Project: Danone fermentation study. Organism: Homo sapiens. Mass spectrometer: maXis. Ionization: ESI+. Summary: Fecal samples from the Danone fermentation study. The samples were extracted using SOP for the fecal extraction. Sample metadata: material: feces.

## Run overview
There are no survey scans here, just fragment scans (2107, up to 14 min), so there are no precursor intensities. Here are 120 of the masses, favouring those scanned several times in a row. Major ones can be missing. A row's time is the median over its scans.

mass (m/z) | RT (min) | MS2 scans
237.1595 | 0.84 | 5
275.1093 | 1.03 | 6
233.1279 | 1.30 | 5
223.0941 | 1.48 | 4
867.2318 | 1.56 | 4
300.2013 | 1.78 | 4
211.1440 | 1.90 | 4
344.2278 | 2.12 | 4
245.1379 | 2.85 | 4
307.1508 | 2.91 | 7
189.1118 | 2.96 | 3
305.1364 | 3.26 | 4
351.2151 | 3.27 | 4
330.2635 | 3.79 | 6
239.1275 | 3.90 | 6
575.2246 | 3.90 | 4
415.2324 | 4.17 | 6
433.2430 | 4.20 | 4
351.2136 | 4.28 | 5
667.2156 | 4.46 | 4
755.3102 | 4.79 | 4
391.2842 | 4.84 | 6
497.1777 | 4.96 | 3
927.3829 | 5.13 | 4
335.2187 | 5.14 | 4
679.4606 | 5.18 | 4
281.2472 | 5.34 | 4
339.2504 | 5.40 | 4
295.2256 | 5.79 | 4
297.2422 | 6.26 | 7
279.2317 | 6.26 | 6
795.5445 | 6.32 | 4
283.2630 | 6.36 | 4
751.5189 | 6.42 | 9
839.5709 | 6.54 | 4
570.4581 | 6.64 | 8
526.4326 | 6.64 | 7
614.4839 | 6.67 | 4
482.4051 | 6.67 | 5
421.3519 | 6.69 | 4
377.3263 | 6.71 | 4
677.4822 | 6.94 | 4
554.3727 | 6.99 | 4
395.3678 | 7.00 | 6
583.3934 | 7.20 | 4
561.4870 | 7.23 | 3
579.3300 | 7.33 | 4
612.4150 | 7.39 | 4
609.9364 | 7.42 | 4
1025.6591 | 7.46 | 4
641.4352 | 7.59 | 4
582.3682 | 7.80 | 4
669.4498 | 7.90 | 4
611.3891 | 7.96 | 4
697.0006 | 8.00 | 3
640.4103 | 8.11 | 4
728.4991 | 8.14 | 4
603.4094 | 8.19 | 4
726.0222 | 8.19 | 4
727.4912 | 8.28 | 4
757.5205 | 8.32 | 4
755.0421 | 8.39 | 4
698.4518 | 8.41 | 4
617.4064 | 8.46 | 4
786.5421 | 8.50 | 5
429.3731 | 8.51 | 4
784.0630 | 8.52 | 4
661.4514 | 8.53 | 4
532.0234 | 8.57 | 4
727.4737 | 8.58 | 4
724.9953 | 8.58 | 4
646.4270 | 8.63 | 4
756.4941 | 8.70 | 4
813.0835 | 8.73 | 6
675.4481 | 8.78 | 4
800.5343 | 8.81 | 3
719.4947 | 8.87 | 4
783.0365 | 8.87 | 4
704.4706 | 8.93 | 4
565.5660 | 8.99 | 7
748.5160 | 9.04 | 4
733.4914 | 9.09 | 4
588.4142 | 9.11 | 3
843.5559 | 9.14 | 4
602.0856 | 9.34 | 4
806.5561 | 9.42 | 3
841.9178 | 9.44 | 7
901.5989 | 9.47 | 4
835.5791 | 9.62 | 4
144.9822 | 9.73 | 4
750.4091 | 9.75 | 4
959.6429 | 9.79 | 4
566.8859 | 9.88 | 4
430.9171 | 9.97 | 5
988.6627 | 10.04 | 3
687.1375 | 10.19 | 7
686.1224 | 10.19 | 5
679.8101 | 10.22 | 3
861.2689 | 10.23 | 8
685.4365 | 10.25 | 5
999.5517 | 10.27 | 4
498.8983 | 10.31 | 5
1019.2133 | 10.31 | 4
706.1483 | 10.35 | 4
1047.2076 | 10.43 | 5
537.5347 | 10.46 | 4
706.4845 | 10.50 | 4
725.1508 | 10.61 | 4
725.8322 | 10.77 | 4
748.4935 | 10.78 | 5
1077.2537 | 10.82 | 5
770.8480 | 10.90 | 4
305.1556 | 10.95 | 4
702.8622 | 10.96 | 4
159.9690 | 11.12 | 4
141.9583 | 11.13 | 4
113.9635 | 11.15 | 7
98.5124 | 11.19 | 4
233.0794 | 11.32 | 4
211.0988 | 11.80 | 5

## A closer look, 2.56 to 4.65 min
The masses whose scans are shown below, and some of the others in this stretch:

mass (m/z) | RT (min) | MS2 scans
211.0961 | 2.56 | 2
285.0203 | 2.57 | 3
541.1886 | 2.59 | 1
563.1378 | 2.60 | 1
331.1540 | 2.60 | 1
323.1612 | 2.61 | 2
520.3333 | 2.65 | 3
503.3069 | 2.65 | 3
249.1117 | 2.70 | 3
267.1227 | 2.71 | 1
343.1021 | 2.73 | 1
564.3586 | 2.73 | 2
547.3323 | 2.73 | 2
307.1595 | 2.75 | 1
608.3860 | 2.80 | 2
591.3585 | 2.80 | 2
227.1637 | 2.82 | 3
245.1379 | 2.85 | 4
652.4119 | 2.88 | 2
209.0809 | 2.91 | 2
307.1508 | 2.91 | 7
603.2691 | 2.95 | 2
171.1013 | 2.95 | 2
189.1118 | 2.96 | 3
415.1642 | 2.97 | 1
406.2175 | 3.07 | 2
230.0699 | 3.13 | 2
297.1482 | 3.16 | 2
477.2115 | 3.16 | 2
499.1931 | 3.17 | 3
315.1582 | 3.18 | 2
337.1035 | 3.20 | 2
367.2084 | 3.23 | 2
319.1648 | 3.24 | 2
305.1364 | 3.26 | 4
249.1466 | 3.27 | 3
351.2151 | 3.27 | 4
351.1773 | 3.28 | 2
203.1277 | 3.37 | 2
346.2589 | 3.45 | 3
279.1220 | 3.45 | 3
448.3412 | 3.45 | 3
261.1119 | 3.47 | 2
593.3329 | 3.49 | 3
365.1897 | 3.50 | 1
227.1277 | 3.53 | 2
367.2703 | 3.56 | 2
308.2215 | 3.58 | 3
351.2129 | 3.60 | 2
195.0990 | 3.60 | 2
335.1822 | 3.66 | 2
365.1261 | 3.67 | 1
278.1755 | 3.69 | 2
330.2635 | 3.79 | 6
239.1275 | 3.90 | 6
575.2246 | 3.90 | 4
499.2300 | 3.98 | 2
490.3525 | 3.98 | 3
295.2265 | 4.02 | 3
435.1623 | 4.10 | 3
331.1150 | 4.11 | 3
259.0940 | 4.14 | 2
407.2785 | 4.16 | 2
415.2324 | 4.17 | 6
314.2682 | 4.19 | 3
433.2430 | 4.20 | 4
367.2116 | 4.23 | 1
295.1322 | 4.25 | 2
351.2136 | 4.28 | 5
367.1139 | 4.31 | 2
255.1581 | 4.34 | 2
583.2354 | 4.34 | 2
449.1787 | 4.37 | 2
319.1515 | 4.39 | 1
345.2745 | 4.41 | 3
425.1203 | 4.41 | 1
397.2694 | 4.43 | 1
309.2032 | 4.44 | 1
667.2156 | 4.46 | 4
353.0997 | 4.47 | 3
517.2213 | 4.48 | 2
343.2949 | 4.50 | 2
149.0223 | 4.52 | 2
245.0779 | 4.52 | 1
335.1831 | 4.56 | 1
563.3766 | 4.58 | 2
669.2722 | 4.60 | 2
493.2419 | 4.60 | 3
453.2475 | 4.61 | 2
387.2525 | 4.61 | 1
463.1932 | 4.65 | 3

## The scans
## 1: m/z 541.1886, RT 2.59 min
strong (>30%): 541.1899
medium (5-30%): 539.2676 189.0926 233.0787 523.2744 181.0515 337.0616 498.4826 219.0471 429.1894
Ion formula probably C23H34NaO13+. Another ion of the same compound would help confirm this.

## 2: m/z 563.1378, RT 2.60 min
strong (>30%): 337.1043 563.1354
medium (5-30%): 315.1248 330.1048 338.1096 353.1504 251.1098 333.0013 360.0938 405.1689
Ion formula probably C24H28NaO14+. This scan alone may not settle the call.
Assigned peaks: m/z 337.1043 C18H18NaO5+; m/z 563.1354 C24H28NaO14+ precursor

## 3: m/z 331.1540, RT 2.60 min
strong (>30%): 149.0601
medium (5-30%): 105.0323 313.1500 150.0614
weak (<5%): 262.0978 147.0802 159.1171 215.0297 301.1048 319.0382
Ion C19H23O5+, likely [M+H]+ of C19H22O5; structure open. This scan alone may not settle the call.
Assigned peaks: m/z 147.0802 C10H11O+; m/z 149.0601 C9H9O2+; m/z 159.1171 C12H15+

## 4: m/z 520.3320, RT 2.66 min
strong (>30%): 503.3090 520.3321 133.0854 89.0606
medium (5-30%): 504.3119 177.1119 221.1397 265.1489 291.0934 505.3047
Ion formula probably C22H50NO12+. This scan alone may not settle the call.

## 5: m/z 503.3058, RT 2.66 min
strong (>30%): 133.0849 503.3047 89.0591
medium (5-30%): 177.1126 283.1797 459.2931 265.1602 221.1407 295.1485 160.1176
Likely undecaethylene glycol, OCCOCCOCCOCCOCCOCCOCCOCCOCCOCCOCCO (C22H46O12, [M+H]+). Likely class: Organooxygen compounds.
Candidates for C22H46O12 [M+H]+, with the chance of each: undecaethylene glycol, OCCOCCOCCOCCOCCOCCOCCOCCOCCOCCOCCO, p=0.83; not listed, p=0.17
Assigned peaks: m/z 89.0591 C4H9O2+ (piece *CCOCCO); m/z 133.0849 C6H13O3+ (piece *CCOCCOCCO); m/z 177.1126 C8H17O4+ (piece *CCOCCOCCOCCO); m/z 503.3047 C22H47O12+ precursor

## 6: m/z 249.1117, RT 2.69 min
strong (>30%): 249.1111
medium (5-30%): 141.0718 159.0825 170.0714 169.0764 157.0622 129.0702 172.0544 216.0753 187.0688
Ion formula probably C14H17O4+.

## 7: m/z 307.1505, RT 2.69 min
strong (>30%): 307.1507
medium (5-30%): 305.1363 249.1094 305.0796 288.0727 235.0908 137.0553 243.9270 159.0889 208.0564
Ion formula probably C15H24NaO5+. This scan alone may not settle the call.

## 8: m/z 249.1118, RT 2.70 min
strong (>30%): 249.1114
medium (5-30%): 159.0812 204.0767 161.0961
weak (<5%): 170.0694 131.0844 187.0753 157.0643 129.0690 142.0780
Composition C14H17O4+; not identified further.
Candidates for C14H16O4 [M+H]+, with the chance of each: COC(=O)C1(C)CCc2cc(OC)ccc2C1=O, p=0.22; 7-hydroxy-3-(2-hydroxypropyl)-5,6-dimethylisochromen-1-one, Cc1c(O)cc2c(=O)oc(CC(C)O)cc2c1C, p=0.08; COC(=O)C1CC2(C)OC2c2cccc(OC)c21, p=0.04; not listed, p=0.66
Assigned peaks: m/z 129.0690 C10H9+; m/z 131.0844 C10H11+; m/z 142.0780 C11H10+•; m/z 157.0643 C11H9O+ (C3H8O3 lost); m/z 159.0812 C11H11O+ (C3H6O3 lost); m/z 161.0961 C11H13O+ (C3H4O3 lost); m/z 187.0753 C12H11O2+ (C2H6O2 lost); m/z 249.1114 C14H17O4+ precursor

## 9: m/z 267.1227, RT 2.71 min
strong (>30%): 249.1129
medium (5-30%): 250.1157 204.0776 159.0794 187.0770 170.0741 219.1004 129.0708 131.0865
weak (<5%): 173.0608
Composition C14H19O5+; not identified further. This scan alone may not settle the call.

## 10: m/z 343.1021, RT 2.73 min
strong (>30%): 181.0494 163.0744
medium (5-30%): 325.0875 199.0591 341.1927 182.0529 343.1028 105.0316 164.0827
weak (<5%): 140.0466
Ion formula probably C15H19O9+. This scan alone may not settle the call.
Assigned peaks: m/z 163.0744 C10H11O2+; m/z 181.0494 C9H9O4+; m/z 199.0591 C9H11O5+; m/z 343.1028 C15H19O9+ precursor

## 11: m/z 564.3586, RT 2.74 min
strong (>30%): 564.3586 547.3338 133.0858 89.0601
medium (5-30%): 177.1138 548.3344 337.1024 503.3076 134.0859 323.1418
Composition C24H54NO13+; not identified further.
Assigned peaks: m/z 89.0601 C4H9O2+; m/z 133.0858 C6H13O3+; m/z 177.1138 C11H15NO+•; m/z 564.3586 C24H54NO13+ precursor

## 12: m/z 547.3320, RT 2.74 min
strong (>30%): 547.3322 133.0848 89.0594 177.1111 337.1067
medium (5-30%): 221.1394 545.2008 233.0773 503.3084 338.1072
Likely dodecaethylene glycol, OCCOCCOCCOCCOCCOCCOCCOCCOCCOCCOCCOCCO (C24H50O13, [M+H]+). This scan alone may not settle the call.
Candidates for C24H50O13 [M+H]+, with the chance of each: dodecaethylene glycol, OCCOCCOCCOCCOCCOCCOCCOCCOCCOCCOCCOCCO, p=0.74; OCCOCCOCCOCCOCCOCCCCOCCOCCOCCOCCOCCOO, p=0.09; COC(COCCOCCOCCOCCOCCOCCOCCOCCOCCOCCO)OC, p=0.04; not listed, p=0.13
Assigned peaks: m/z 89.0594 C4H9O2+ (piece *CCOCCO); m/z 133.0848 C6H13O3+ (piece *CCOCCOCCO); m/z 177.1111 C8H17O4+ (piece *CCOCCOCCOCCO); m/z 547.3322 C24H51O13+ precursor

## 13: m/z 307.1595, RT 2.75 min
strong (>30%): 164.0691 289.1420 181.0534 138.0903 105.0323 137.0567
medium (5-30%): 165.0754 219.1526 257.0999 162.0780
Formula: undetermined. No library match.

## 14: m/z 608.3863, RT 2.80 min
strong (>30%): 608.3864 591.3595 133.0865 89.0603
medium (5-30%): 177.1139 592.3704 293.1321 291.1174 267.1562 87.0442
Composition C26H58NO14+; not identified further. Likely class: Organooxygen compounds.
Assigned peaks: m/z 87.0442 C4H7O2+; m/z 89.0603 C4H9O2+; m/z 133.0865 C6H13O3+; m/z 177.1139 C11H15NO+•; m/z 591.3595 C26H55O14+ (NH3 lost); m/z 608.3864 C26H58NO14+ precursor

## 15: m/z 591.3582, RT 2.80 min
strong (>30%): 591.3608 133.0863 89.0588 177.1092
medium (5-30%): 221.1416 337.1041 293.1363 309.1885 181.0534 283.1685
Likely HO-PEG13-OH, OCCOCCOCCOCCOCCOCCOCCOCCOCCOCCOCCOCCOCCO (C26H54O14, [M+H]+). This scan alone may not settle the call.
Candidates for C26H54O14 [M+H]+, with the chance of each: HO-PEG13-OH, OCCOCCOCCOCCOCCOCCOCCOCCOCCOCCOCCOCCOCCO, p=0.78; not listed, p=0.22
Assigned peaks: m/z 89.0588 C4H9O2+ (piece *CCOCCO); m/z 133.0863 C6H13O3+ (piece *CCOCCOCCO); m/z 283.1685 C19H23O2+; m/z 591.3608 C26H55O14+ precursor

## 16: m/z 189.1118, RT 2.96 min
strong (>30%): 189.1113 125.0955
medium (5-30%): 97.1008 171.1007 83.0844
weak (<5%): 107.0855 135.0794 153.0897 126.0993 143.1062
Putatively Azelaic acid (C9H16O4, [M+H]+): O=C(O)CCCCCCCC(=O)O Lipid shorthand: FA 9:1;O2.
Assigned peaks: m/z 97.1008 C7H13+ (C2H4O4 lost); m/z 107.0855 C8H11+; m/z 125.0955 C8H13O+ (CH2O2 + H2O lost); m/z 135.0794 C9H11O+ (3 H2O lost); m/z 143.1062 C8H15O2+ (CH2O2 lost); m/z 171.1007 C9H15O3+ (H2O lost); m/z 189.1113 C9H17O4+ precursor

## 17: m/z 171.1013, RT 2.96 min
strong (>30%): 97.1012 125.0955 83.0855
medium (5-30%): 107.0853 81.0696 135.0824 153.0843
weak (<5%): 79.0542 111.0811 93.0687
Appears at about the same time as scan 16, and together they fit one molecule, C9H16O4, as [M+H]+ there and [M+H-H2O]+ here. So this ion is probably C9H15O3+.
Assigned peaks: m/z 79.0542 C6H7+ (C3H8O3 lost); m/z 81.0696 C6H9+ (C3H6O3 lost); m/z 83.0855 C6H11+ (C3H4O3 lost); m/z 97.1012 C7H13+ (C2H2O3 lost); m/z 107.0853 C8H11+ (CH2O2 + H2O lost); m/z 125.0955 C8H13O+ (CH2O2 lost)

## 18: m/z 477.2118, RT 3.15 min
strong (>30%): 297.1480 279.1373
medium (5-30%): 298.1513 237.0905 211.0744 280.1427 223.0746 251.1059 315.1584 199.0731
Ion C25H33O9+, likely [M+H]+ of C25H32O9; structure open.
Assigned peaks: m/z 211.0744 C14H11O2+; m/z 223.0746 C15H11O2+; m/z 237.0905 C16H13O2+; m/z 251.1059 C17H15O2+; m/z 279.1373 C19H19O2+; m/z 297.1480 C19H21O3+; m/z 315.1584 C19H23O4+

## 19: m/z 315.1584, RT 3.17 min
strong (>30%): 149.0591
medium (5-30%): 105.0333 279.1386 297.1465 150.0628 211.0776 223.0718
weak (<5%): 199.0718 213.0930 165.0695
Ion C19H23O4+, likely [M+H]+ of C19H22O4; structure open.
Assigned peaks: m/z 105.0333 C7H5O+; m/z 149.0591 C9H9O2+

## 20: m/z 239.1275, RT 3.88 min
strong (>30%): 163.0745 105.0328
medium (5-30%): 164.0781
Ion C13H19O4+, likely [M+H]+ of C13H18O4; structure open.
Assigned peaks: m/z 105.0328 C7H5O+; m/z 163.0745 C10H11O2+ (C3H8O2 lost)

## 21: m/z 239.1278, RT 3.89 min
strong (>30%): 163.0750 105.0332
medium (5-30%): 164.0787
Ion C13H19O4+, likely [M+H]+ of C13H18O4; structure open. Likely class: Benzene and substituted derivatives.
Candidates for C13H18O4 [M+H]+, with the chance of each: 1-(2-hydroxypropoxy)propan-2-yl benzoate, CC(O)COCC(C)OC(=O)c1ccccc1, p=0.19; 1-(1-hydroxypropan-2-yloxy)propan-2-yl benzoate, CC(CO)OCC(C)OC(=O)c1ccccc1, p=0.09; 2-(2-hydroxypropoxy)propyl benzoate, CC(O)COC(C)COC(=O)c1ccccc1, p=0.08; 3-(3-hydroxypropoxy)propyl benzoate, O=C(OCCCOCCCO)c1ccccc1, p=0.06; 2-(1-hydroxypropan-2-yloxy)propyl benzoate, CC(CO)OC(C)COC(=O)c1ccccc1, p=0.04; not listed, p=0.54
Assigned peaks: m/z 105.0332 C7H5O+; m/z 163.0750 C10H11O2+ (C3H8O2 lost)

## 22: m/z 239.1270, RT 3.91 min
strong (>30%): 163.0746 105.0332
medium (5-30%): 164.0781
Ion C13H19O4+, likely [M+H]+ of C13H18O4; structure open. Likely class: Benzene and substituted derivatives.
Assigned peaks: m/z 105.0332 C7H5O+; m/z 163.0746 C10H11O2+ (C3H8O2 lost)

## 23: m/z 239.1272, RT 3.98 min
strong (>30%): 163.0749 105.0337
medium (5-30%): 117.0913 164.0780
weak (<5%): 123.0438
Ion C13H19O4+, likely [M+H]+ of C13H18O4; structure open.
Assigned peaks: m/z 105.0337 C7H5O+; m/z 117.0913 C6H13O2+; m/z 123.0438 C7H7O2+; m/z 163.0749 C10H11O2+ (C3H8O2 lost)

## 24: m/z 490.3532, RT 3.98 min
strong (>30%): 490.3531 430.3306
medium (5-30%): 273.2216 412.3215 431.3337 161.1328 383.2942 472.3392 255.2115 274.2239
Ion C29H48NO5+, likely [M+H]+ of C29H47NO5; structure open.
Candidates for C29H47NO5 [M+H]+, with the chance of each: CC(=O)OC1CC(CO)CNC12OC1CC3C4CCC5CC(O)CCC5(C)C4CCC3(C)C1C2C (in silico), p=0.15; CC(=O)OC1CCC2(C)C(CCC3C2CCC2(C)C3CC3OC4(NCC(CO)CC4O)C(C)C32)C1 (in silico), p=0.03; not listed, p=0.82
Assigned peaks: m/z 161.1328 C12H17+; m/z 273.2216 C19H29O+; m/z 383.2942 C26H39O2+; m/z 412.3215 C27H42NO2+ (C2H6O3 lost); m/z 430.3306 C27H44NO3+ (C2H4O2 lost); m/z 490.3531 C29H48NO5+ precursor

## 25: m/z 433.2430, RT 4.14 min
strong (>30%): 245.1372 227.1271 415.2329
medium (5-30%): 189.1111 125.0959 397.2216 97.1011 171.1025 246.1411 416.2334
Ion formula probably C21H37O9+.
Assigned peaks: m/z 97.1011 C7H13+; m/z 125.0959 C8H13O+; m/z 189.1111 C9H17O4+; m/z 227.1271 C12H19O4+; m/z 245.1372 C12H21O5+; m/z 397.2216 C21H33O7+ (2 H2O lost); m/z 415.2329 C21H35O8+ (H2O lost)

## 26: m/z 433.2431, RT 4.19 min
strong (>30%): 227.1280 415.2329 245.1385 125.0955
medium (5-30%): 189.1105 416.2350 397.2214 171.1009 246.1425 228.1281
Ion formula probably C21H37O9+.
Assigned peaks: m/z 125.0955 C8H13O+; m/z 171.1009 C9H15O3+; m/z 227.1280 C12H19O4+; m/z 245.1385 C12H21O5+; m/z 397.2214 C21H33O7+ (2 H2O lost); m/z 415.2329 C21H35O8+ (H2O lost)

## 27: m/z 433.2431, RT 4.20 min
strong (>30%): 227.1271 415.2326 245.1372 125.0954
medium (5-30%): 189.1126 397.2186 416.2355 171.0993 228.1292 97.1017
Ion formula probably C21H37O9+.
Assigned peaks: m/z 97.1017 C7H13+; m/z 125.0954 C8H13O+; m/z 189.1126 C9H17O4+; m/z 227.1271 C12H19O4+; m/z 245.1372 C12H21O5+; m/z 415.2326 C21H35O8+ (H2O lost)

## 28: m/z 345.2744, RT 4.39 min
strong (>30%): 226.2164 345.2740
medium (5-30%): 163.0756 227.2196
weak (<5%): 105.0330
[M+H]+ of C18H36N2O4; a weak lead is CCCCCCCCCCCC(=O)NCCN(CCO)CC(=O)O or something close to it.
Assigned peaks: m/z 163.0756 C10H11O2+; m/z 226.2164 C14H28NO+; m/z 345.2740 C18H37N2O4+ precursor

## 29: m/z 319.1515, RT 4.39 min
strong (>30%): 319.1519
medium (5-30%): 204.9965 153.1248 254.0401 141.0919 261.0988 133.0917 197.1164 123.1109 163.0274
Ion formula probably C16H24NaO5+. This scan alone may not settle the call.

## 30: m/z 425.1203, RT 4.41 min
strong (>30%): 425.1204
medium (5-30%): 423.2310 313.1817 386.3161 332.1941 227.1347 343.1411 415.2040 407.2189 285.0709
Ion formula probably C21H22NaO8+. This scan alone may not settle the call.

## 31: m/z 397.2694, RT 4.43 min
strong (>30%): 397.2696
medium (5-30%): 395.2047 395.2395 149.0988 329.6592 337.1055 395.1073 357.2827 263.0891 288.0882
Ion formula probably C24H38NaO3+. This scan alone may not settle the call.

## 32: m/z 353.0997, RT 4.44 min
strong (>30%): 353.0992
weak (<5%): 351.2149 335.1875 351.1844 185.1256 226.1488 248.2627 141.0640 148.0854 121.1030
Ion formula probably C18H18NaO6+. This scan alone may not settle the call.

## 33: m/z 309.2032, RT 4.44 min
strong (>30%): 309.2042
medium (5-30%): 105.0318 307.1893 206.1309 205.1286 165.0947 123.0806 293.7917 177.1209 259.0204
Ion formula probably C16H30NaO4+.

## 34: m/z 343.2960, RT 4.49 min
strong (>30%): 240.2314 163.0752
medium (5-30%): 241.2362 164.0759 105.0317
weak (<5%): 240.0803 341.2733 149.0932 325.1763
Ion formula probably C19H39N2O3+. This scan alone may not settle the call.
Assigned peaks: m/z 163.0752 C10H11O2+; m/z 240.2314 C15H30NO+

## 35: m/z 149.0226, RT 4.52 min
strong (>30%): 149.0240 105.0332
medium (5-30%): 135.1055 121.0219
Composition C8H5O3+; not identified further.
Assigned peaks: m/z 105.0332 C7H5O+ (CO2 lost); m/z 149.0240 C8H5O3+ precursor

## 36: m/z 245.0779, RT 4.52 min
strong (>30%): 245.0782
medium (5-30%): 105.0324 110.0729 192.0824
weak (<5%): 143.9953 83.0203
Ion formula probably C12H14NaO4+. This scan alone may not settle the call.

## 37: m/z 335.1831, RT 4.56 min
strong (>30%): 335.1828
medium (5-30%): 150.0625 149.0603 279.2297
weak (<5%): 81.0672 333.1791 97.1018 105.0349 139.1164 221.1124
Ion formula probably C17H28NaO5+. Another ion of the same compound would help confirm this.

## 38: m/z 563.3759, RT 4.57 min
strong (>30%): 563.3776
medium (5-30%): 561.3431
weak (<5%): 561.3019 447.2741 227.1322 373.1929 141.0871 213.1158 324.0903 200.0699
Composition C27H56NaO10+; not identified further. Another ion of the same compound would help confirm this.

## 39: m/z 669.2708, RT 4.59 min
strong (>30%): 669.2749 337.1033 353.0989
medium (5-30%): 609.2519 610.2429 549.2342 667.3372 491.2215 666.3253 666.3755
Ion formula probably C30H46NaO15+. This scan alone may not settle the call.

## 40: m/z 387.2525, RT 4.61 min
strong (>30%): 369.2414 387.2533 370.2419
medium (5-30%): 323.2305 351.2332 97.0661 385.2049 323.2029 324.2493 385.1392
Ion C24H35O4+, likely [M+H]+ of C24H34O4; structure open.

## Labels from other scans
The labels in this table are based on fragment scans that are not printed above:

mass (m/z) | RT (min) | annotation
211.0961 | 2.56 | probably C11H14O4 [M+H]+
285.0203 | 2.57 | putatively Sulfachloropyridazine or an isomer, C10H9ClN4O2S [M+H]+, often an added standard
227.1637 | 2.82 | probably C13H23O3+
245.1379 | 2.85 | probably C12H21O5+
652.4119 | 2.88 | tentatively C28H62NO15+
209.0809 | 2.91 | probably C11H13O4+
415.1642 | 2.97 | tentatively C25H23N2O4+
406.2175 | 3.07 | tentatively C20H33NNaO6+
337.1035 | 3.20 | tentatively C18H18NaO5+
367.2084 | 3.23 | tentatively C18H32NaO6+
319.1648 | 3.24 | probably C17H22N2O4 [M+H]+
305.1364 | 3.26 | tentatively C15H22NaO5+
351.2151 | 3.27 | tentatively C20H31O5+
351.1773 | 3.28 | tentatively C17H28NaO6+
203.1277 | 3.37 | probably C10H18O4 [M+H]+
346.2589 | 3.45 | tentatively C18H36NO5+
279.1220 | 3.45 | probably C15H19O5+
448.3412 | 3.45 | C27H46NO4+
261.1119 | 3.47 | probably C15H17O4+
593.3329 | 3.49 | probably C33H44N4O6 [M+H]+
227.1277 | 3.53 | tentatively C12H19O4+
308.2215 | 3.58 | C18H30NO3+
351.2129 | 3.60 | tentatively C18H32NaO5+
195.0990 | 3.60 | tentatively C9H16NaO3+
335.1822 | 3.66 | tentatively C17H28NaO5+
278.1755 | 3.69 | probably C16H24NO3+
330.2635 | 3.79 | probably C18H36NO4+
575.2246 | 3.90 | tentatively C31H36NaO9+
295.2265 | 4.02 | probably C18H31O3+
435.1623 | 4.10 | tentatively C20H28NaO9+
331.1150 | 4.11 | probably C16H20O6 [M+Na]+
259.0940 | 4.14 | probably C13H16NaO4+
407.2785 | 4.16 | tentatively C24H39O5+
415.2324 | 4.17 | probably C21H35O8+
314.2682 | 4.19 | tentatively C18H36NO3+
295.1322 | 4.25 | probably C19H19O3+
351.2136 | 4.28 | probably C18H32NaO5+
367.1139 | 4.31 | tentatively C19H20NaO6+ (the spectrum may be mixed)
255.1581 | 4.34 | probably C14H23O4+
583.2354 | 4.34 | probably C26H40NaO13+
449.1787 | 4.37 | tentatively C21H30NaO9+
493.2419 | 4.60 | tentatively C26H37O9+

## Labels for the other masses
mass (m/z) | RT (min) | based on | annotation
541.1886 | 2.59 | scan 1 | tentatively C23H34NaO13+
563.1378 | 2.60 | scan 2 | tentatively C24H28NaO14+
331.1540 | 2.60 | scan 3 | probably C19H22O5 [M+H]+
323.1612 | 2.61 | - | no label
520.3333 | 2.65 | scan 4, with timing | probably [M+NH4]+ of the molecule that gives 503.3069 (likely undecaethylene glycol), usually a lab contaminant
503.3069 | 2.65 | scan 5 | likely undecaethylene glycol, C22H46O12 [M+H]+, usually a lab contaminant
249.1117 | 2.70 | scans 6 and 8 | tentatively C14H17O4+
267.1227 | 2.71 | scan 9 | probably C14H19O5+
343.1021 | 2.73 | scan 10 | tentatively C15H19O9+
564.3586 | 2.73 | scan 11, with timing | probably [M+NH4]+ of the molecule that gives 547.3323 (likely dodecaethylene glycol), usually a lab contaminant
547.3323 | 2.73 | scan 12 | likely dodecaethylene glycol, C24H50O13 [M+H]+, usually a lab contaminant
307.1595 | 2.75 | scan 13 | no label
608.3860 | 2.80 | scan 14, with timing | probably [M+NH4]+ of the molecule that gives 591.3585 (likely HO-PEG13-OH), usually a lab contaminant
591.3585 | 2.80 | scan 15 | likely HO-PEG13-OH, C26H54O14 [M+H]+, usually a lab contaminant
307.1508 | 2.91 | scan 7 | tentatively C15H24NaO5+
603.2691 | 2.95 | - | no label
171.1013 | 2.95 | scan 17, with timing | probably [M+H-H2O]+ of the molecule that gives 189.1118 (putatively Azelaic acid)
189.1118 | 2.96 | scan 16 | putatively Azelaic acid, C9H16O4 [M+H]+
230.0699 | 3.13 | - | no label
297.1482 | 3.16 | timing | probably [M+H-H2O]+ of the molecule that gives 315.1582 (C19H22O4)
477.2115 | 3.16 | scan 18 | probably C25H32O9 [M+H]+
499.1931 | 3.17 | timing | probably [M+Na]+ of the molecule that gives 477.2115 (C25H32O9)
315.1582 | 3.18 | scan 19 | probably C19H22O4 [M+H]+
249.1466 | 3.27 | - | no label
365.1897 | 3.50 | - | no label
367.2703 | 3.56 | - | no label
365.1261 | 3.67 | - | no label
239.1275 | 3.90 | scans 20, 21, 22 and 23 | probably C13H18O4 [M+H]+
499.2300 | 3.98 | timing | probably [2M+Na]+ of the molecule that gives 239.1275 (C13H18O4)
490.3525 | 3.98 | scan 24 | probably C29H47NO5 [M+H]+
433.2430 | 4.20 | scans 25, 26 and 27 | tentatively C21H37O9+
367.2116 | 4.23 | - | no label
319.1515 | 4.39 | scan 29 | tentatively C16H24NaO5+
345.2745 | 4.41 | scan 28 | tentatively CCCCCCCCCCCC(=O)NCCN(CCO)CC(=O)O or an isomer, C18H36N2O4 [M+H]+, usually a lab contaminant
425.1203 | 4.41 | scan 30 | tentatively C21H22NaO8+
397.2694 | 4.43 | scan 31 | tentatively C24H38NaO3+
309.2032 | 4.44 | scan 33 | tentatively C16H30NaO4+
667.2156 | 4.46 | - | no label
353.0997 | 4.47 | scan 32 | tentatively C18H18NaO6+
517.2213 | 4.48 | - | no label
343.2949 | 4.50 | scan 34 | tentatively C19H39N2O3+
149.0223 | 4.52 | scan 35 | C8H5O3+
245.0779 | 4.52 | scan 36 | tentatively C12H14NaO4+
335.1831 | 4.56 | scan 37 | tentatively C17H28NaO5+
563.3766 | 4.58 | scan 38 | probably C27H56NaO10+
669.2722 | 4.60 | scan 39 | tentatively C30H46NaO15+
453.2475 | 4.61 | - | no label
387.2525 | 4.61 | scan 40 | probably C24H34O4 [M+H]+
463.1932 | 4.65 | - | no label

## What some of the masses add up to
- At 2.65 min, 2 masses probably come from one molecule, likely undecaethylene glycol (C22H46O12), usually a lab contaminant: 503.3069 [M+H]+ and 520.3333 [M+NH4]+.
- At 2.73 min, 2 masses probably come from one molecule, likely dodecaethylene glycol (C24H50O13), usually a lab contaminant: 547.3323 [M+H]+ and 564.3586 [M+NH4]+.
- At 2.80 min, 2 masses probably come from one molecule, likely HO-PEG13-OH (C26H54O14), usually a lab contaminant: 591.3585 [M+H]+ and 608.3860 [M+NH4]+.
- At 2.96 min, 2 masses probably come from one molecule, putatively Azelaic acid (C9H16O4): 189.1118 [M+H]+ and 171.1013 [M+H-H2O]+.
- At 3.16 min, 2 masses probably come from one molecule, C25H32O9: 477.2115 [M+H]+ and 499.1931 [M+Na]+.
- At 3.18 min, 2 masses probably come from one molecule, C19H22O4: 315.1582 [M+H]+ and 297.1482 [M+H-H2O]+.
- At 3.90 min, 2 masses probably come from one molecule, C13H18O4: 239.1275 [M+H]+ and 499.2300 [2M+Na]+.